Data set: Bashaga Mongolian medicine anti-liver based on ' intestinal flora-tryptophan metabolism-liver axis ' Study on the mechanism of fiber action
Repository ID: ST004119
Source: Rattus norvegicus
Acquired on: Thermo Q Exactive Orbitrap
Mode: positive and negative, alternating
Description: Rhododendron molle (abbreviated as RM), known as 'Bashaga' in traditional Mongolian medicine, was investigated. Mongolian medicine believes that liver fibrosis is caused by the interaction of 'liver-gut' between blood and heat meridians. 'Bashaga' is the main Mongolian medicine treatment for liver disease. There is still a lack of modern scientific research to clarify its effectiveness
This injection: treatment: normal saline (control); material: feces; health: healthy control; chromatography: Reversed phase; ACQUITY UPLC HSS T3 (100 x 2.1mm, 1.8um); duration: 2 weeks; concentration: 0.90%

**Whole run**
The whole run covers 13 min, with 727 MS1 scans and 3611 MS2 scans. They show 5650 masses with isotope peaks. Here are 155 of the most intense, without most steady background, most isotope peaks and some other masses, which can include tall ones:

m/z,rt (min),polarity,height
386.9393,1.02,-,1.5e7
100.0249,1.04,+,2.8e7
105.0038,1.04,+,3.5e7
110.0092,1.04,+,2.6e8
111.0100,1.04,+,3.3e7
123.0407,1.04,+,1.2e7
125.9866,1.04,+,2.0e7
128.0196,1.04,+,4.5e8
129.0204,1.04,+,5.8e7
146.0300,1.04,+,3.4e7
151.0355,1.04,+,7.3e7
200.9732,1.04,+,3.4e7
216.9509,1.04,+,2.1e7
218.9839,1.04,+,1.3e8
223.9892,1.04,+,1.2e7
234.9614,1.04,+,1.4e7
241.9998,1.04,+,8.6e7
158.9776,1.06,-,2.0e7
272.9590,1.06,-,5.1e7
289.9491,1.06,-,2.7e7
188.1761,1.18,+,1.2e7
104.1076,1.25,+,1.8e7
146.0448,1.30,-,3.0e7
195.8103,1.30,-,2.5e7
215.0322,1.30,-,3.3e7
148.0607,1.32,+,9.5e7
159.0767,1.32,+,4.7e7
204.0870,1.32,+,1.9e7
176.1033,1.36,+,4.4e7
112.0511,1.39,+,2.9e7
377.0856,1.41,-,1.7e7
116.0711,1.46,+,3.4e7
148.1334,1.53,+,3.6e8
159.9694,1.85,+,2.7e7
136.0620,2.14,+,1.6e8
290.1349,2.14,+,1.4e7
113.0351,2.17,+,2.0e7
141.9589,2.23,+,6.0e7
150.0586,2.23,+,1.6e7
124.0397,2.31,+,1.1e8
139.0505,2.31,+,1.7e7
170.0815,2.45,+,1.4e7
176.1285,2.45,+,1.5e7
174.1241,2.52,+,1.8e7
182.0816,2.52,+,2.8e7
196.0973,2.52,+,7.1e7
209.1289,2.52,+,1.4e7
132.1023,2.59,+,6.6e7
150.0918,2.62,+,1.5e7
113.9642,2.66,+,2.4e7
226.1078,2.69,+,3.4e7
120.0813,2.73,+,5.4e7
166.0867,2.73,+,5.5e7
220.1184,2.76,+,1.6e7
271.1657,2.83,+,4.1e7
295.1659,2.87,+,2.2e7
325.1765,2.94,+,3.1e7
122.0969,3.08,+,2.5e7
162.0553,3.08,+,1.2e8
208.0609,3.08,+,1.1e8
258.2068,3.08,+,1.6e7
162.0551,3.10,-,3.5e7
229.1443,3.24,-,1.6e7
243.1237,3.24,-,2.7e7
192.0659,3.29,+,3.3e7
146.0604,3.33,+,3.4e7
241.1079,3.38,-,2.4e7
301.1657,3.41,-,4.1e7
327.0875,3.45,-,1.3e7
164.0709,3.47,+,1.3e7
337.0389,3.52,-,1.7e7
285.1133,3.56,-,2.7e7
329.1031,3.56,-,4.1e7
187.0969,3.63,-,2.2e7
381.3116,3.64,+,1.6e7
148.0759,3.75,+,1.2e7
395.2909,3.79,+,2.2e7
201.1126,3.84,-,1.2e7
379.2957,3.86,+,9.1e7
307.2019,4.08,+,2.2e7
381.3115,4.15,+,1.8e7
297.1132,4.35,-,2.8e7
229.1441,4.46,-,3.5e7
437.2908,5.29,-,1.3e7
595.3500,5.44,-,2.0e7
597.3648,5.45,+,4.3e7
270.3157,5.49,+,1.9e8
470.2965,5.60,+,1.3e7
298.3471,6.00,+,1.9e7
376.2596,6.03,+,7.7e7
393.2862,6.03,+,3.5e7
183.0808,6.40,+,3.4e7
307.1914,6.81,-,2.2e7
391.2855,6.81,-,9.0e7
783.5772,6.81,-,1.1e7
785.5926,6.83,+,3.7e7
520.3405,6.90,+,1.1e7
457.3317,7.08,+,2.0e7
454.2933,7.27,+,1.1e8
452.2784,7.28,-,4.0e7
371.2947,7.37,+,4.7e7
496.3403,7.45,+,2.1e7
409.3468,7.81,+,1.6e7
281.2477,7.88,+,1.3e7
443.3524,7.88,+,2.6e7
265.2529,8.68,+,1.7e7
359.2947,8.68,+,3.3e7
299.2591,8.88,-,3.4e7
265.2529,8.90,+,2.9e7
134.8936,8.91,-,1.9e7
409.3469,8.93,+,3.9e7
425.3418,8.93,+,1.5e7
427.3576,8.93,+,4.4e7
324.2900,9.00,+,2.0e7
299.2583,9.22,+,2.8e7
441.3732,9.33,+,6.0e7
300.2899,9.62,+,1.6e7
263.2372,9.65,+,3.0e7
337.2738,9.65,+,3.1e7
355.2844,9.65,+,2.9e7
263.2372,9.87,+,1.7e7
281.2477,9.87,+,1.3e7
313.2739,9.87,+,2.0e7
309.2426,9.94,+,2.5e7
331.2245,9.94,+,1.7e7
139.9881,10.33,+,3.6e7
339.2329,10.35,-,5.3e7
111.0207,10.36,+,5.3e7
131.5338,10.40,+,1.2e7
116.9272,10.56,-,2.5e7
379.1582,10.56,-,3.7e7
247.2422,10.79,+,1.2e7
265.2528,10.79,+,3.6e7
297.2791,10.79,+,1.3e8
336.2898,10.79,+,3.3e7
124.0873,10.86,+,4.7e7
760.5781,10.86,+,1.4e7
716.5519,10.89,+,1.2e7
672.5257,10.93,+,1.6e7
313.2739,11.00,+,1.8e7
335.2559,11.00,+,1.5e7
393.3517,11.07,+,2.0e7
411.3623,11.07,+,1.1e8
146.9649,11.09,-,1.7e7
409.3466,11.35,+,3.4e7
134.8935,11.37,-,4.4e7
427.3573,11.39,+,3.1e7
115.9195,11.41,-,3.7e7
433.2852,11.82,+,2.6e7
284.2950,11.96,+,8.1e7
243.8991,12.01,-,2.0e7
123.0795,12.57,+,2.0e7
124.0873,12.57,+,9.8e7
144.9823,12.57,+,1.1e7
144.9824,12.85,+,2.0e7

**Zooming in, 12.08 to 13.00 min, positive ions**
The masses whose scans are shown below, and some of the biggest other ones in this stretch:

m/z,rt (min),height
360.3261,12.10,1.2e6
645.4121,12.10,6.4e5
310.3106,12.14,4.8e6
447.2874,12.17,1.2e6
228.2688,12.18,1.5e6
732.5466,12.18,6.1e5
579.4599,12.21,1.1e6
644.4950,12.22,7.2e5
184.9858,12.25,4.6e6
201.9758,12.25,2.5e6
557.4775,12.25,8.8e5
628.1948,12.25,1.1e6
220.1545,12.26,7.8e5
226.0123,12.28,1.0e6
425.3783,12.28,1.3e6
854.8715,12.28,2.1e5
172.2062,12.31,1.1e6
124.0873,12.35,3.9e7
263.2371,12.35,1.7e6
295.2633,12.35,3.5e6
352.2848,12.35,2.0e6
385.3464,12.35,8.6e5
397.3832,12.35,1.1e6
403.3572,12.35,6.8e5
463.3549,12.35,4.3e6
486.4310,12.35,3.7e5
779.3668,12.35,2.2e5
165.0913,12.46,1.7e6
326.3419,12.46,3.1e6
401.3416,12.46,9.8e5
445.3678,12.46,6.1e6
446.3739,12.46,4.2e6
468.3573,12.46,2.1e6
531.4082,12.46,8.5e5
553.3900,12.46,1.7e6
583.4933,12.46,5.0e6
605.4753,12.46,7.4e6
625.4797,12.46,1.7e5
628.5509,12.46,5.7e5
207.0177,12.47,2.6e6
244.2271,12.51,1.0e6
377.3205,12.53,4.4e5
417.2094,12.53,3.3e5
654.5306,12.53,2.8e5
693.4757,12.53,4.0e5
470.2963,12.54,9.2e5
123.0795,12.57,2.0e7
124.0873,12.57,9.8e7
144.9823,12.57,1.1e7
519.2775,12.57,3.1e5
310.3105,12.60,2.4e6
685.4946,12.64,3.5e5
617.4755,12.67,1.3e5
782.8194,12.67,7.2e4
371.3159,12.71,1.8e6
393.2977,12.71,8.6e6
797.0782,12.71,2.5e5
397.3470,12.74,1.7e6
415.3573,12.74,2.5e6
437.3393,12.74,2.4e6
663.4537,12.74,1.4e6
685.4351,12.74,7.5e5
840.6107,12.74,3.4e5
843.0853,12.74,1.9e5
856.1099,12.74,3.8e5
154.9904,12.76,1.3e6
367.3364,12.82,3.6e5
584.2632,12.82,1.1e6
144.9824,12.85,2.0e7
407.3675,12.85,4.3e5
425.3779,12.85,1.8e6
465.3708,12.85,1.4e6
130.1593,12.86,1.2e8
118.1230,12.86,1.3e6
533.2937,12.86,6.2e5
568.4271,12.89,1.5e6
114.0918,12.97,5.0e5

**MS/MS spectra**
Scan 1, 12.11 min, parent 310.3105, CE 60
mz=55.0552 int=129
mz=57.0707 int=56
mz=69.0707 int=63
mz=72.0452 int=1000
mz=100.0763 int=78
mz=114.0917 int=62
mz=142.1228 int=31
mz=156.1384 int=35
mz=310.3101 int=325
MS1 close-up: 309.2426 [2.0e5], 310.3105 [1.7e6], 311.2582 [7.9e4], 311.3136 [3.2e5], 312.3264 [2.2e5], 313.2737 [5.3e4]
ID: Likely the lipid FA 18:1 amide of dimethylamine (C20H39NO, [M+H]+).
Peaks: 310.3101 = precursor; 114.0917 = C6H12NO+; 100.0763 = C5H10NO+; 72.0452 = C3H6NO+; 69.0707 = C5H9+; 57.0707 = C4H9+; 55.0552 = C4H7+

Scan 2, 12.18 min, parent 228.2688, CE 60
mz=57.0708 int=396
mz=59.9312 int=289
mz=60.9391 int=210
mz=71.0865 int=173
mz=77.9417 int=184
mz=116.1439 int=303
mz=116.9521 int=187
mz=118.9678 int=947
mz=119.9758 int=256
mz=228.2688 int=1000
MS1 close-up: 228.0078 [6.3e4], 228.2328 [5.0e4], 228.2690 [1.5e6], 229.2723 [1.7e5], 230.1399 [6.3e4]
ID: Ion formula probably C15H34N+. Much of the strong signal is not assigned to this ion.

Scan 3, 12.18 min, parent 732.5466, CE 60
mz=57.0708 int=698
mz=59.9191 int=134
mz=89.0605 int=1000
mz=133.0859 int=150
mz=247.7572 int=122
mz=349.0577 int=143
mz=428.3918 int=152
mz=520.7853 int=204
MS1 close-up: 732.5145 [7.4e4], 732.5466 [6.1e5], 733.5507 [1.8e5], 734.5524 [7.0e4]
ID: Tentatively CCCCCCCCCCCCOCCOCCOCCOCCOCCOCCOCCOCCOCCOCCOCCOCCO or a related isomer (C36H74O13, [M+NH4]+).
Ranked candidates for C36H74O13 [M+NH4]+: CCCCCCCCCCCCOCCOCCOCCOCCOCCOCCOCCOCCOCCOCCOCCOCCO, p=42%; CCCCCCCCOCCOCCOCCOCCOCCOCCOCCOCCOCCOCCOCCOCCOCCCC, p=4%; other, p=54%
Peaks: 133.0859 = C6H13O3+; 89.0605 = C4H9O2+; 57.0708 = C4H9+

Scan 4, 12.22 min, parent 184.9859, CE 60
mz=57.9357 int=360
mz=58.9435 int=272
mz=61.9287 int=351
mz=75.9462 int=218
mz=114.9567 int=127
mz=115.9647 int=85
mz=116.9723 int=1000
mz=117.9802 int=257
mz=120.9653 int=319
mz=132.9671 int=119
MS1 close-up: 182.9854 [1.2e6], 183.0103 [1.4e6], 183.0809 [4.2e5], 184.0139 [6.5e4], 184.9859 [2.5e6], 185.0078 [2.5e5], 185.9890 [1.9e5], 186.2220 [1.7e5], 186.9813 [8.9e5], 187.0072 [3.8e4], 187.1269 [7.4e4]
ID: Likely inorganic or metal-containing ion.

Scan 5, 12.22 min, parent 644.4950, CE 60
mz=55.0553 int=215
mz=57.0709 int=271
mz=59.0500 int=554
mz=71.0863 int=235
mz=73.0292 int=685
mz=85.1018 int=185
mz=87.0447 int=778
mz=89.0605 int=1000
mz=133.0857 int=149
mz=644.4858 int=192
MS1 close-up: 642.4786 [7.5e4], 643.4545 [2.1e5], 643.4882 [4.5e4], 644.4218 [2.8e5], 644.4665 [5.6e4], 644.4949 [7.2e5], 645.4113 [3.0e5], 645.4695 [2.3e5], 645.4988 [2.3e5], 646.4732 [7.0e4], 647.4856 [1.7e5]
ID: Ion C32H70NO11+, likely [M+NH4]+ of C32H66O11; structure open.
Ranked candidates for C32H66O11 [M+NH4]+: CCCCCCCCCCCCOCCOCCOCCOCCOCCOCCOCCOCCOCCOCCO, p=60%; other, p=40%
Peaks: 133.0857 = C6H13O3+; 89.0605 = C4H9O2+; 87.0447 = C4H7O2+; 85.1018 = C6H13+; 73.0292 = C3H5O2+; 71.0863 = C5H11+; 59.0500 = C3H7O+; 57.0709 = C4H9+; 55.0553 = C4H7+

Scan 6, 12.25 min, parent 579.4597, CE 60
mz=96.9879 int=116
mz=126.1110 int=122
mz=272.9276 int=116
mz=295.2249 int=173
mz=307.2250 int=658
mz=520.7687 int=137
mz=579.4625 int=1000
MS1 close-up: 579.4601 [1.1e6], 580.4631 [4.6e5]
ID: Ion formula probably C33H64NaO6+.

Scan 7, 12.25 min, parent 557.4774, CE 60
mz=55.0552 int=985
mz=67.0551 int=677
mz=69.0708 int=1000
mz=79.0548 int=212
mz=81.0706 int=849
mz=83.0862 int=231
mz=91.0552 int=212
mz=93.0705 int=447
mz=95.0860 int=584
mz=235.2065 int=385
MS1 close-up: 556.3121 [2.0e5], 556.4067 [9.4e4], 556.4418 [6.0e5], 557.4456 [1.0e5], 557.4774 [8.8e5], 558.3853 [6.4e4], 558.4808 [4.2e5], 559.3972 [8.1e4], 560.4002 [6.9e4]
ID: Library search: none. No confident formula. Fragments with one fitting formula: 95.0860 C7H11+, 93.0705 C7H9+, 91.0552 C7H7+, 83.0862 C6H11+, 81.0706 C6H9+, 79.0548 C6H7+, 69.0708 C5H9+, 67.0551 C5H7+. Possible markers: 91.0552 (benzyl or tropylium).

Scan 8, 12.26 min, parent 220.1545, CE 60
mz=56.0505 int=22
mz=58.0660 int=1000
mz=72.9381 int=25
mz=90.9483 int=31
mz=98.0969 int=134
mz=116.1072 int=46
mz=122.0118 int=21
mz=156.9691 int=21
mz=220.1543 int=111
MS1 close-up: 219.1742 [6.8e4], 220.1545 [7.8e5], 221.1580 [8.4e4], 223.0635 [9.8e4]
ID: Ion formula C10H22NO4+; adduct and structure open.
Peaks: 220.1543 = precursor; 116.1072 = C6H14NO+; 98.0969 = C6H12N+; 58.0660 = C3H8N+

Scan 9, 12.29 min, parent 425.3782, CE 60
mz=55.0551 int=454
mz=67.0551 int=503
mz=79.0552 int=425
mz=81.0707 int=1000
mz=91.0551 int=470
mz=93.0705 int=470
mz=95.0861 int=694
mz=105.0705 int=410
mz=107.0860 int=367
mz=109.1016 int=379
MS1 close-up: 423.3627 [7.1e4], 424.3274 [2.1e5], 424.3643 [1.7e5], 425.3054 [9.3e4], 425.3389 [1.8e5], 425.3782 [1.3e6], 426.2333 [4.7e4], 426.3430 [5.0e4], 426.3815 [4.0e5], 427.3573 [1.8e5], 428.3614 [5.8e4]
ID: Ion formula C30H49O+; adduct and structure open.
Peaks: 109.1016 = C8H13+; 107.0860 = C8H11+; 105.0705 = C8H9+; 95.0861 = C7H11+; 93.0705 = C7H9+; 91.0551 = C7H7+; 81.0707 = C6H9+; 79.0552 = C6H7+; 67.0551 = C5H7+; 55.0551 = C4H7+

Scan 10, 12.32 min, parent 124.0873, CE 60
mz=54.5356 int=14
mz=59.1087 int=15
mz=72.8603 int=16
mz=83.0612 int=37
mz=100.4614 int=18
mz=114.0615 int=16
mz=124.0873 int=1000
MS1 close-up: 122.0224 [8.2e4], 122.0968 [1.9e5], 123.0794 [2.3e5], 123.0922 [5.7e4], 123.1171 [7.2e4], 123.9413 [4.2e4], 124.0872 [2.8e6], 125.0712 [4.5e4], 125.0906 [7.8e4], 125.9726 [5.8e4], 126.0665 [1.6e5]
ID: Ion formula C6H10N3+; adduct and structure open. This scan alone may not settle the call.

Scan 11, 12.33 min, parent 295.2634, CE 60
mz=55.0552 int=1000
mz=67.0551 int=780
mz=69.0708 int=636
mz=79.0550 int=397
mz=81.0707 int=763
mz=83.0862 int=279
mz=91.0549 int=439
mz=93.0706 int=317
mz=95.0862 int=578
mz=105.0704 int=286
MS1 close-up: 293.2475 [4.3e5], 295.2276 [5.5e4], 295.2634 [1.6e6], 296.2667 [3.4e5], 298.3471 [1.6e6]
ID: A weak lead: FA 18:1;O methyl ester, C19H36O3, [M+H-H2O]+.
Peaks: 105.0704 = C8H9+; 95.0862 = C7H11+; 93.0706 = C7H9+; 91.0549 = C7H7+; 83.0862 = C6H11+; 81.0707 = C6H9+; 79.0550 = C6H7+; 69.0708 = C5H9+; 67.0551 = C5H7+; 55.0552 = C4H7+

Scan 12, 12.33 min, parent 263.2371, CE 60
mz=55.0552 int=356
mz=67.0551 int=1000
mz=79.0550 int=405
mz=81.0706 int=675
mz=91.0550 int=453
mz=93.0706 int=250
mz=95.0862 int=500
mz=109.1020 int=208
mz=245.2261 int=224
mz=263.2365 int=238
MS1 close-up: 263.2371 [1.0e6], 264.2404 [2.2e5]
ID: Ion formula C18H31O+; adduct and structure open.
Peaks: 263.2365 = precursor; 109.1020 = C8H13+; 95.0862 = C7H11+; 93.0706 = C7H9+; 91.0550 = C7H7+; 81.0706 = C6H9+; 79.0550 = C6H7+; 67.0551 = C5H7+; 55.0552 = C4H7+

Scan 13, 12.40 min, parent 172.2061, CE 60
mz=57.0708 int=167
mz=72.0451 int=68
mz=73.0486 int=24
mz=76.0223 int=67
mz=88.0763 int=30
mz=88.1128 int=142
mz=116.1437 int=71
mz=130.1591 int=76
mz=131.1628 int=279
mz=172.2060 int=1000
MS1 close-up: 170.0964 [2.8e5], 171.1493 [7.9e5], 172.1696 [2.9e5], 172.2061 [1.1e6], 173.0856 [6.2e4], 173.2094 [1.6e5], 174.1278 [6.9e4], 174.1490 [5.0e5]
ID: Ion C11H26N+, likely [M+H]+ of C11H25N; structure open.
Ranked candidates for C11H25N [M+H]+: Iproheptine, CC(C)CCCC(C)NC(C)C, p=40%; 3-methyl-N-pentan-2-ylpentan-2-amine, CCCC(C)NC(C)C(C)CC, p=5%; undecan-1-amine, CCCCCCCCCCCN, p=3%; other, p=52%
Peaks: 172.2060 = precursor; 130.1591 = C8H20N+ loss of C3H6; 116.1437 = C7H18N+ loss of C4H8; 88.1128 = C5H14N+ loss of C6H12; 57.0708 = C4H9+

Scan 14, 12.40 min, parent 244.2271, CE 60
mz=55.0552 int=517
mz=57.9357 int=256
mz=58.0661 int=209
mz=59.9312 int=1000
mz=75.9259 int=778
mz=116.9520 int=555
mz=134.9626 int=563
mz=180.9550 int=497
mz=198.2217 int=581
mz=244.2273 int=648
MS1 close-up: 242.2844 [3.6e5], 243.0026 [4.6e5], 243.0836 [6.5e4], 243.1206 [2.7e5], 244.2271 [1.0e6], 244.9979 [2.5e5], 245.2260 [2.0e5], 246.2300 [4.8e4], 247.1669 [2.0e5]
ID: Ion C14H30NO2+, likely [M+H]+ of C14H29NO2; structure open. Much of the strong signal is not assigned to this ion.

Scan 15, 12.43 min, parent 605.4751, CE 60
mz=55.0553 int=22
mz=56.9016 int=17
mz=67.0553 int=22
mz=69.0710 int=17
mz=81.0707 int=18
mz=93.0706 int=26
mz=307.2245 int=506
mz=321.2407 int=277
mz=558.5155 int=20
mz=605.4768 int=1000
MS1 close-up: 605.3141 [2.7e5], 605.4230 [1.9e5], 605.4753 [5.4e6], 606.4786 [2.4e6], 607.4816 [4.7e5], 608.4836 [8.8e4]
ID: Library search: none. No confident formula. Fragments with one fitting formula: 93.0706 C7H9+.

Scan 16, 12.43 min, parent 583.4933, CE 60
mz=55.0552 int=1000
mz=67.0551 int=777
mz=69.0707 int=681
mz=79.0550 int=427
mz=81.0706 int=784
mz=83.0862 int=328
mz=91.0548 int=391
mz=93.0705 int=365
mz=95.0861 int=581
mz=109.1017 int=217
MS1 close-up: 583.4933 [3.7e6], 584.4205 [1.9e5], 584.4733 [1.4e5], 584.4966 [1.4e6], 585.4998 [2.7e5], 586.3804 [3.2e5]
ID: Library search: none. No confident formula. Fragments with one fitting formula: 109.1017 C8H13+, 95.0861 C7H11+, 93.0705 C7H9+, 91.0548 C7H7+, 83.0862 C6H11+, 81.0706 C6H9+, 79.0550 C6H7+, 69.0707 C5H9+, 67.0551 C5H7+. Possible markers: 91.0548 (benzyl or tropylium).

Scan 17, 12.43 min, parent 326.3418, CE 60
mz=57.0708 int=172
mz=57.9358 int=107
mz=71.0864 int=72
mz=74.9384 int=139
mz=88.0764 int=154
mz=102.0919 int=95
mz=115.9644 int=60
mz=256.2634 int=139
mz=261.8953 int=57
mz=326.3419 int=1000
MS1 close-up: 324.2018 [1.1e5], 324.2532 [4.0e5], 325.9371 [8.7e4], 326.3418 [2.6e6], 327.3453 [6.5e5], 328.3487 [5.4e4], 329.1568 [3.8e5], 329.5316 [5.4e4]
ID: Likely amylamine-C16:0, CCCCCCCCCCCCCCCC(=O)NCCCCC or a close isomer (C21H43NO, [M+H]+).

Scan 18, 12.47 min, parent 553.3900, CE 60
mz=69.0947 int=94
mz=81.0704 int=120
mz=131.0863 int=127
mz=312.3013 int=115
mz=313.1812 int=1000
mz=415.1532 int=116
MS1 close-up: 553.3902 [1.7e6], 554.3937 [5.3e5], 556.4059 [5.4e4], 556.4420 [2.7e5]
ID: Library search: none. No confident formula. Fragments with one fitting formula: 131.0863 C10H11+, 81.0704 C6H9+.

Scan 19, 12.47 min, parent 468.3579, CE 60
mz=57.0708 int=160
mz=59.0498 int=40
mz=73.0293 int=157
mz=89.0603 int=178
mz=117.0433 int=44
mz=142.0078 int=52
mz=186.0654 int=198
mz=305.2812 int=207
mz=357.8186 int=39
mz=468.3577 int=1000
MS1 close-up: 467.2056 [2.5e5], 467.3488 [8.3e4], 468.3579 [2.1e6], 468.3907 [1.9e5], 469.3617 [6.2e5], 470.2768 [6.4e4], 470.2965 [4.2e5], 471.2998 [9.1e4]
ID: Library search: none. No confident formula. Fragments with one fitting formula: 89.0603 C4H9O2+, 73.0293 C3H5O2+, 59.0498 C3H7O+. Possible markers: 89.0603 (polyethylene glycol unit).

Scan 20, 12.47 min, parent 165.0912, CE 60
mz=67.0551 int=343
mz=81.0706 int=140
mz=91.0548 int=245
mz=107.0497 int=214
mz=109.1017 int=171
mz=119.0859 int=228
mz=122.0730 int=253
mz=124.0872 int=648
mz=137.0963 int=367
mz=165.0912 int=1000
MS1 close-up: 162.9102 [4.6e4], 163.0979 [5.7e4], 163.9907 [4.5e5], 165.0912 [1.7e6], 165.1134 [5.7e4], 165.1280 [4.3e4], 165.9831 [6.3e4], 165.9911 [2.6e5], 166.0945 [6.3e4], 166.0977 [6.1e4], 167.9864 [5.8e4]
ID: Ion formula C10H13O2+; adduct and structure open.
Ranked candidates for C10H12O2 [M+H]+: Duroquinone, CC1=C(C)C(=O)C(C)=C(C)C1=O, p=30%; other, p=70%
Peaks: 165.0912 = precursor; 137.0963 = C9H13O+ loss of CO; 122.0730 = C8H10O+•; 119.0859 = C9H11+ loss of CH2O2; 109.1017 = C8H13+ loss of C2O2; 107.0497 = C7H7O+ loss of C3H6O; 91.0548 = C7H7+ loss of C3H6O2; 81.0706 = C6H9+ loss of C4H4O2; 67.0551 = C5H7+ loss of C5H6O2

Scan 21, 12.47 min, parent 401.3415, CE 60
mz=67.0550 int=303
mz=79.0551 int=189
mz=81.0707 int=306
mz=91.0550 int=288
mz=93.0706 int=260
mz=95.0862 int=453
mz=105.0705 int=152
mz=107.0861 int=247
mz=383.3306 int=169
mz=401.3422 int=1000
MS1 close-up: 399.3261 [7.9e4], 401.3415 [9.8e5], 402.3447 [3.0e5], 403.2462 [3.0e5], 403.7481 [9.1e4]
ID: Ion formula C27H45O2+; adduct and structure open.
Peaks: 401.3422 = precursor; 107.0861 = C8H11+; 105.0705 = C8H9+; 95.0862 = C7H11+; 93.0706 = C7H9+; 91.0550 = C7H7+; 81.0707 = C6H9+; 79.0551 = C6H7+; 67.0550 = C5H7+

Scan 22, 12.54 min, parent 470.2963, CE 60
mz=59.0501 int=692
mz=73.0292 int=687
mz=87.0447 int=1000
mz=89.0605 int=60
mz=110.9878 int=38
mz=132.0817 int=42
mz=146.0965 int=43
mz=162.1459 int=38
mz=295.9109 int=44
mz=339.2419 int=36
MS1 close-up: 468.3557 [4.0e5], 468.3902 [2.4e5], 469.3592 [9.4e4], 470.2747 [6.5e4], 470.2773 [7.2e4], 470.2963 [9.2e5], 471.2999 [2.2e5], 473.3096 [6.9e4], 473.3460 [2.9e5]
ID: Ion formula probably C21H44NO10+.
Peaks: 89.0605 = C4H9O2+; 87.0447 = C4H7O2+; 73.0292 = C3H5O2+; 59.0501 = C3H7O+

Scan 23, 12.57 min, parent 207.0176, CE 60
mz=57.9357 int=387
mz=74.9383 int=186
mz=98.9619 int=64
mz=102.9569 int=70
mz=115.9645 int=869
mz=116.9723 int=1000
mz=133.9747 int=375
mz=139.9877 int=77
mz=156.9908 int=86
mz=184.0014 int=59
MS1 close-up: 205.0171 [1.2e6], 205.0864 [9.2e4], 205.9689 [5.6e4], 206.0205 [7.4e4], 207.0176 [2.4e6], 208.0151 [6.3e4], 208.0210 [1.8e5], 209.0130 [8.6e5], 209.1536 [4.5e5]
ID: Likely inorganic or metal-containing ion.

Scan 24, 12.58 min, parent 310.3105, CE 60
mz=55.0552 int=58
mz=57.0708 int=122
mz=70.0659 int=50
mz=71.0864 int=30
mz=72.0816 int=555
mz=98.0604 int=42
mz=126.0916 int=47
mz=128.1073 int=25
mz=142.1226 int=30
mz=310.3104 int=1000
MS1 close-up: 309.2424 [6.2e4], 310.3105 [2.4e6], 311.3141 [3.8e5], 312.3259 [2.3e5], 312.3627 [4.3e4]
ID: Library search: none. Ranked ion formulas (unconfirmed): C20H40NO+ 0.76. The first would be C20H39NO as [M+H]+. Assuming C20H40NO+: fragment formulas: 142.1226 C8H16NO+, 128.1073 C7H14NO+, 126.0916 C7H12NO+, 98.0604 C5H8NO+, 72.0816 C4H10N+, 71.0864 C5H11+, 70.0659 C4H8N+, 57.0708 C4H9+, 55.0552 C4H7+.

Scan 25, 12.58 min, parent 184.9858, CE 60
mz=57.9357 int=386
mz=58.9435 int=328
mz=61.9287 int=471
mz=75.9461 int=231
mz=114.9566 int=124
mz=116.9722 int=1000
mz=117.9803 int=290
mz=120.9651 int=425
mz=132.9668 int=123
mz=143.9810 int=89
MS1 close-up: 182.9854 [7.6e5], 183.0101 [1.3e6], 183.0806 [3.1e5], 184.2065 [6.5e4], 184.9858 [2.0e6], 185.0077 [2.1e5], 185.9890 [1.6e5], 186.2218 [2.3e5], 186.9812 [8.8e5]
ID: Likely inorganic or metal-containing ion.

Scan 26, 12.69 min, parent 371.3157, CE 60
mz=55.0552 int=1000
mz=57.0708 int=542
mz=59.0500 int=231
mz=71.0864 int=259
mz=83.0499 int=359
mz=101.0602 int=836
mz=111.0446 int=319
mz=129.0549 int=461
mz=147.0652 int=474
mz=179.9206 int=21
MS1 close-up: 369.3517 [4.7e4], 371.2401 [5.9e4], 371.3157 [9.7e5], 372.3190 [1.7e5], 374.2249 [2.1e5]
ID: [M+H]+, C22H42O4, CCCCC(CC)COC(=O)CCCCC(=O)OCC(CC)CCCC, Di(2-ethylhexyl) adipate [level 2].
Peaks: 129.0549 = C6H9O3+; 111.0446 = C6H7O2+; 101.0602 = C5H9O2+; 83.0499 = C5H7O+; 71.0864 = C5H11+; 59.0500 = C3H7O+; 57.0708 = C4H9+ (piece *CCCC); 55.0552 = C4H7+

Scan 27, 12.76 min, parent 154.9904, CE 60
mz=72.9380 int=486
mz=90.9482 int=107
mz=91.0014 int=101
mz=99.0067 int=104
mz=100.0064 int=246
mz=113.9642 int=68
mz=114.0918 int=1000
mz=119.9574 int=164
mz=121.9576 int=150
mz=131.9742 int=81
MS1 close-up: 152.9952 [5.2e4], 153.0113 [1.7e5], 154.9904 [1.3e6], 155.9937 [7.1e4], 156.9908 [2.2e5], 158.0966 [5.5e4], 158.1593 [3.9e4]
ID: Likely inorganic or metal-containing ion.

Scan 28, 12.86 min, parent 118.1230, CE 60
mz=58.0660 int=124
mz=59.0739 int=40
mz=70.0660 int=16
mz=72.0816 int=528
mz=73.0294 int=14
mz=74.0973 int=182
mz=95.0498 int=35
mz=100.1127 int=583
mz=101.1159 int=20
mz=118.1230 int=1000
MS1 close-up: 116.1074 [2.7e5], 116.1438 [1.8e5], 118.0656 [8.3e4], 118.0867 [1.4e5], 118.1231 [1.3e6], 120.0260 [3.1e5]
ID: [M+H]+ of C6H15NO; best candidate, uncertain: N,N-Diethylethanolamine, CCN(CC)CCO.
Ranked candidates for C6H15NO [M+H]+: N,N-Diethylethanolamine, CCN(CC)CCO, p=59%; other, p=41%
Peaks: 118.1230 = precursor; 100.1127 = C6H14N+ loss of H2O; 74.0973 = C4H12N+ loss of C2H4O; 72.0816 = C4H10N+ loss of C2H6O; 58.0660 = C3H8N+ loss of C3H8O

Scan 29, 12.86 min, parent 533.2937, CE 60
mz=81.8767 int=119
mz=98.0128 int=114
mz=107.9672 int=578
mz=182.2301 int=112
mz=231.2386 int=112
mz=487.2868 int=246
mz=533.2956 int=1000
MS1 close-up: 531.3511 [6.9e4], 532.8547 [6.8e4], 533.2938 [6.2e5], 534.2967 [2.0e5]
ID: Ion formula C24H46NaO11+; adduct and structure open. Another ion of the same compound would help confirm this.

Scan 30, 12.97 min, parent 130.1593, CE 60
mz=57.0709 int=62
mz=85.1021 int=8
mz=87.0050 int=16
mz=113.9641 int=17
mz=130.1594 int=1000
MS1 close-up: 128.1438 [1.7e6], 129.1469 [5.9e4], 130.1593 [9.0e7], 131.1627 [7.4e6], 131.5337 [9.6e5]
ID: Ion formula C8H20N+; adduct and structure open. Class: Organonitrogen compounds.
Peaks: 130.1594 = precursor; 85.1021 = C6H13+ loss of C2H7N; 57.0709 = C4H9+ loss of C4H11N

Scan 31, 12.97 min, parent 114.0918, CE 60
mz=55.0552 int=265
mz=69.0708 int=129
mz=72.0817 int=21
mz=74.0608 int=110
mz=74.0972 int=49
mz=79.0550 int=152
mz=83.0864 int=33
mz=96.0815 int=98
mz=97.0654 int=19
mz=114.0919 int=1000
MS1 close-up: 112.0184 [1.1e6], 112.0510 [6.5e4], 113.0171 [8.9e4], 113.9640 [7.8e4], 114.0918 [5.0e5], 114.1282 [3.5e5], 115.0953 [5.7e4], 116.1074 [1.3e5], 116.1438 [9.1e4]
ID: [M+H]+ of C6H11NO; best candidate, uncertain: Caprolactam, OC1=NCCCCC1.
Ranked candidates for C6H11NO [M+H]+: Caprolactam, OC1=NCCCCC1, p=69%; Cyclohexanone oxime, ON=C1CCCCC1, p=7%; other, p=24%
Peaks: 114.0919 = precursor; 97.0654 = C6H9O+ loss of NH3; 96.0815 = C6H10N+ loss of H2O; 79.0550 = C6H7+ loss of H2O + NH3; 74.0608 = C3H8NO+ loss of C3H4; 72.0817 = C4H10N+ loss of C2H2O; 69.0708 = C5H9+ loss of CH3NO; 55.0552 = C4H7+ loss of C2H5NO

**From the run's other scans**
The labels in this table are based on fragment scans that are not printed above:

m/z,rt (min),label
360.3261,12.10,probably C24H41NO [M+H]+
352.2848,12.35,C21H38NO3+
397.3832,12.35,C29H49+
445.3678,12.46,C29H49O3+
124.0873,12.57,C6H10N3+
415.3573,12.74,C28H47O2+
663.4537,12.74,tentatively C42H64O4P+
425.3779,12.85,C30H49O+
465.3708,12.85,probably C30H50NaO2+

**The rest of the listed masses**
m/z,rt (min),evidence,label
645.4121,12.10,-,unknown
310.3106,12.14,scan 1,"likely FA 18:1 amide of dimethylamine, C20H39NO [M+H]+, usually a lab contaminant"
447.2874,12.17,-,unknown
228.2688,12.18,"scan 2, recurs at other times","tentatively C15H34N+ (the spectrum may be mixed) (perhaps background, or a peak's tail)"
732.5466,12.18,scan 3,"tentatively CCCCCCCCCCCCOCCOCCOCCOCCOCCOCCOCCOCCOCCOCCOCCOCCO or an isomer, C36H74O13 [M+NH4]+, usually a lab contaminant"
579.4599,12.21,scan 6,tentatively C33H64NaO6+
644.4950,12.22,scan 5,probably C32H66O11 [M+NH4]+
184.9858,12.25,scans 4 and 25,probably an inorganic or metal-containing ion
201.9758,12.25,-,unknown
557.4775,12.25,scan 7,unknown
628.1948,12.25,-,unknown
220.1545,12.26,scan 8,C10H22NO4+
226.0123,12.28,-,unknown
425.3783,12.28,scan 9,C30H49O+
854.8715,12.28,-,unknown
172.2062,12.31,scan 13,probably C11H25N [M+H]+
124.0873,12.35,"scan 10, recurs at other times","probably C6H10N3+ (perhaps background, or a peak's tail)"
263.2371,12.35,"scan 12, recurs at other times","C18H31O+ (perhaps background, or a peak's tail)"
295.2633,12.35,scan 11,"tentatively FA 18:1;O methyl ester, C19H36O3 [M+H-H2O]+"
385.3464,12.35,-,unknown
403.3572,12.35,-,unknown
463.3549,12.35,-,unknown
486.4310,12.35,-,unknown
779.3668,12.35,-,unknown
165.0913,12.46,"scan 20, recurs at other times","C10H13O2+ (perhaps background, or a peak's tail)"
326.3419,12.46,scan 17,"likely amylamine-C16:0 or an isomer, C21H43NO [M+H]+, usually a lab contaminant"
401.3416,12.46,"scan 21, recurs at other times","C27H45O2+ (perhaps background, or a peak's tail)"
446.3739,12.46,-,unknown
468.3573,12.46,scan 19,unknown
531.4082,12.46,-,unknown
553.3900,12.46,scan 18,unknown
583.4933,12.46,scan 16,unknown
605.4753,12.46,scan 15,unknown
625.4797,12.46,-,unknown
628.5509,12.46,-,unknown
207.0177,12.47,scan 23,probably an inorganic or metal-containing ion
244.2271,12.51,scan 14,probably C14H29NO2 [M+H]+ (the spectrum may be mixed)
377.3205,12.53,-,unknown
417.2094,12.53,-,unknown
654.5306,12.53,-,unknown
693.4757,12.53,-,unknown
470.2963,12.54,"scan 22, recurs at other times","tentatively C21H44NO10+ (perhaps background, or a peak's tail)"
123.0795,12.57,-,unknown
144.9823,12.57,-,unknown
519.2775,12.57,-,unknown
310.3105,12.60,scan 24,unknown
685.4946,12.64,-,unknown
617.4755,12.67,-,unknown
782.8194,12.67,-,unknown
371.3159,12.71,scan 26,"putatively Di(2-ethylhexyl) adipate, C22H42O4 [M+H]+, usually a lab contaminant"
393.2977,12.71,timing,"probably [M+Na]+ of the molecule that gives 371.3159 (putatively Di(2-ethylhexyl) adipate), usually a lab contaminant"
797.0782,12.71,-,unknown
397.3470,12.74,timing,probably [M+H-H2O]+ of the molecule that gives 415.3573 (C28H46O2)
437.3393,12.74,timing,probably [M+Na]+ of the molecule that gives 415.3573 (C28H46O2)
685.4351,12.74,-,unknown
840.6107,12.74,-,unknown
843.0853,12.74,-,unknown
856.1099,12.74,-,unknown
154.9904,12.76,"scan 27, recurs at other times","probably an inorganic or metal-containing ion (perhaps background, or a peak's tail)"
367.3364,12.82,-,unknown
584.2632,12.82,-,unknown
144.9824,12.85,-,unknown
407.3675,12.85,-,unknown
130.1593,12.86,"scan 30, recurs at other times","C8H20N+ (perhaps background, or a peak's tail)"
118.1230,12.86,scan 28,"tentatively N,N-Diethylethanolamine, C6H15NO [M+H]+, usually a lab contaminant"
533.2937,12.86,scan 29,probably C24H46NaO11+
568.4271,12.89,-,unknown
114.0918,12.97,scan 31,"tentatively Caprolactam, C6H11NO [M+H]+, usually a lab contaminant"

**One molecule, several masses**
- At 12.71 min, 2 masses probably come from one molecule, putatively Di(2-ethylhexyl) adipate (C22H42O4), usually a lab contaminant: 371.3159 [M+H]+ and 393.2977 [M+Na]+.
- At 12.74 min, 3 masses probably come from one molecule, C28H46O2: 415.3573 [M+H]+, 437.3393 [M+Na]+ and 397.3470 [M+H-H2O]+.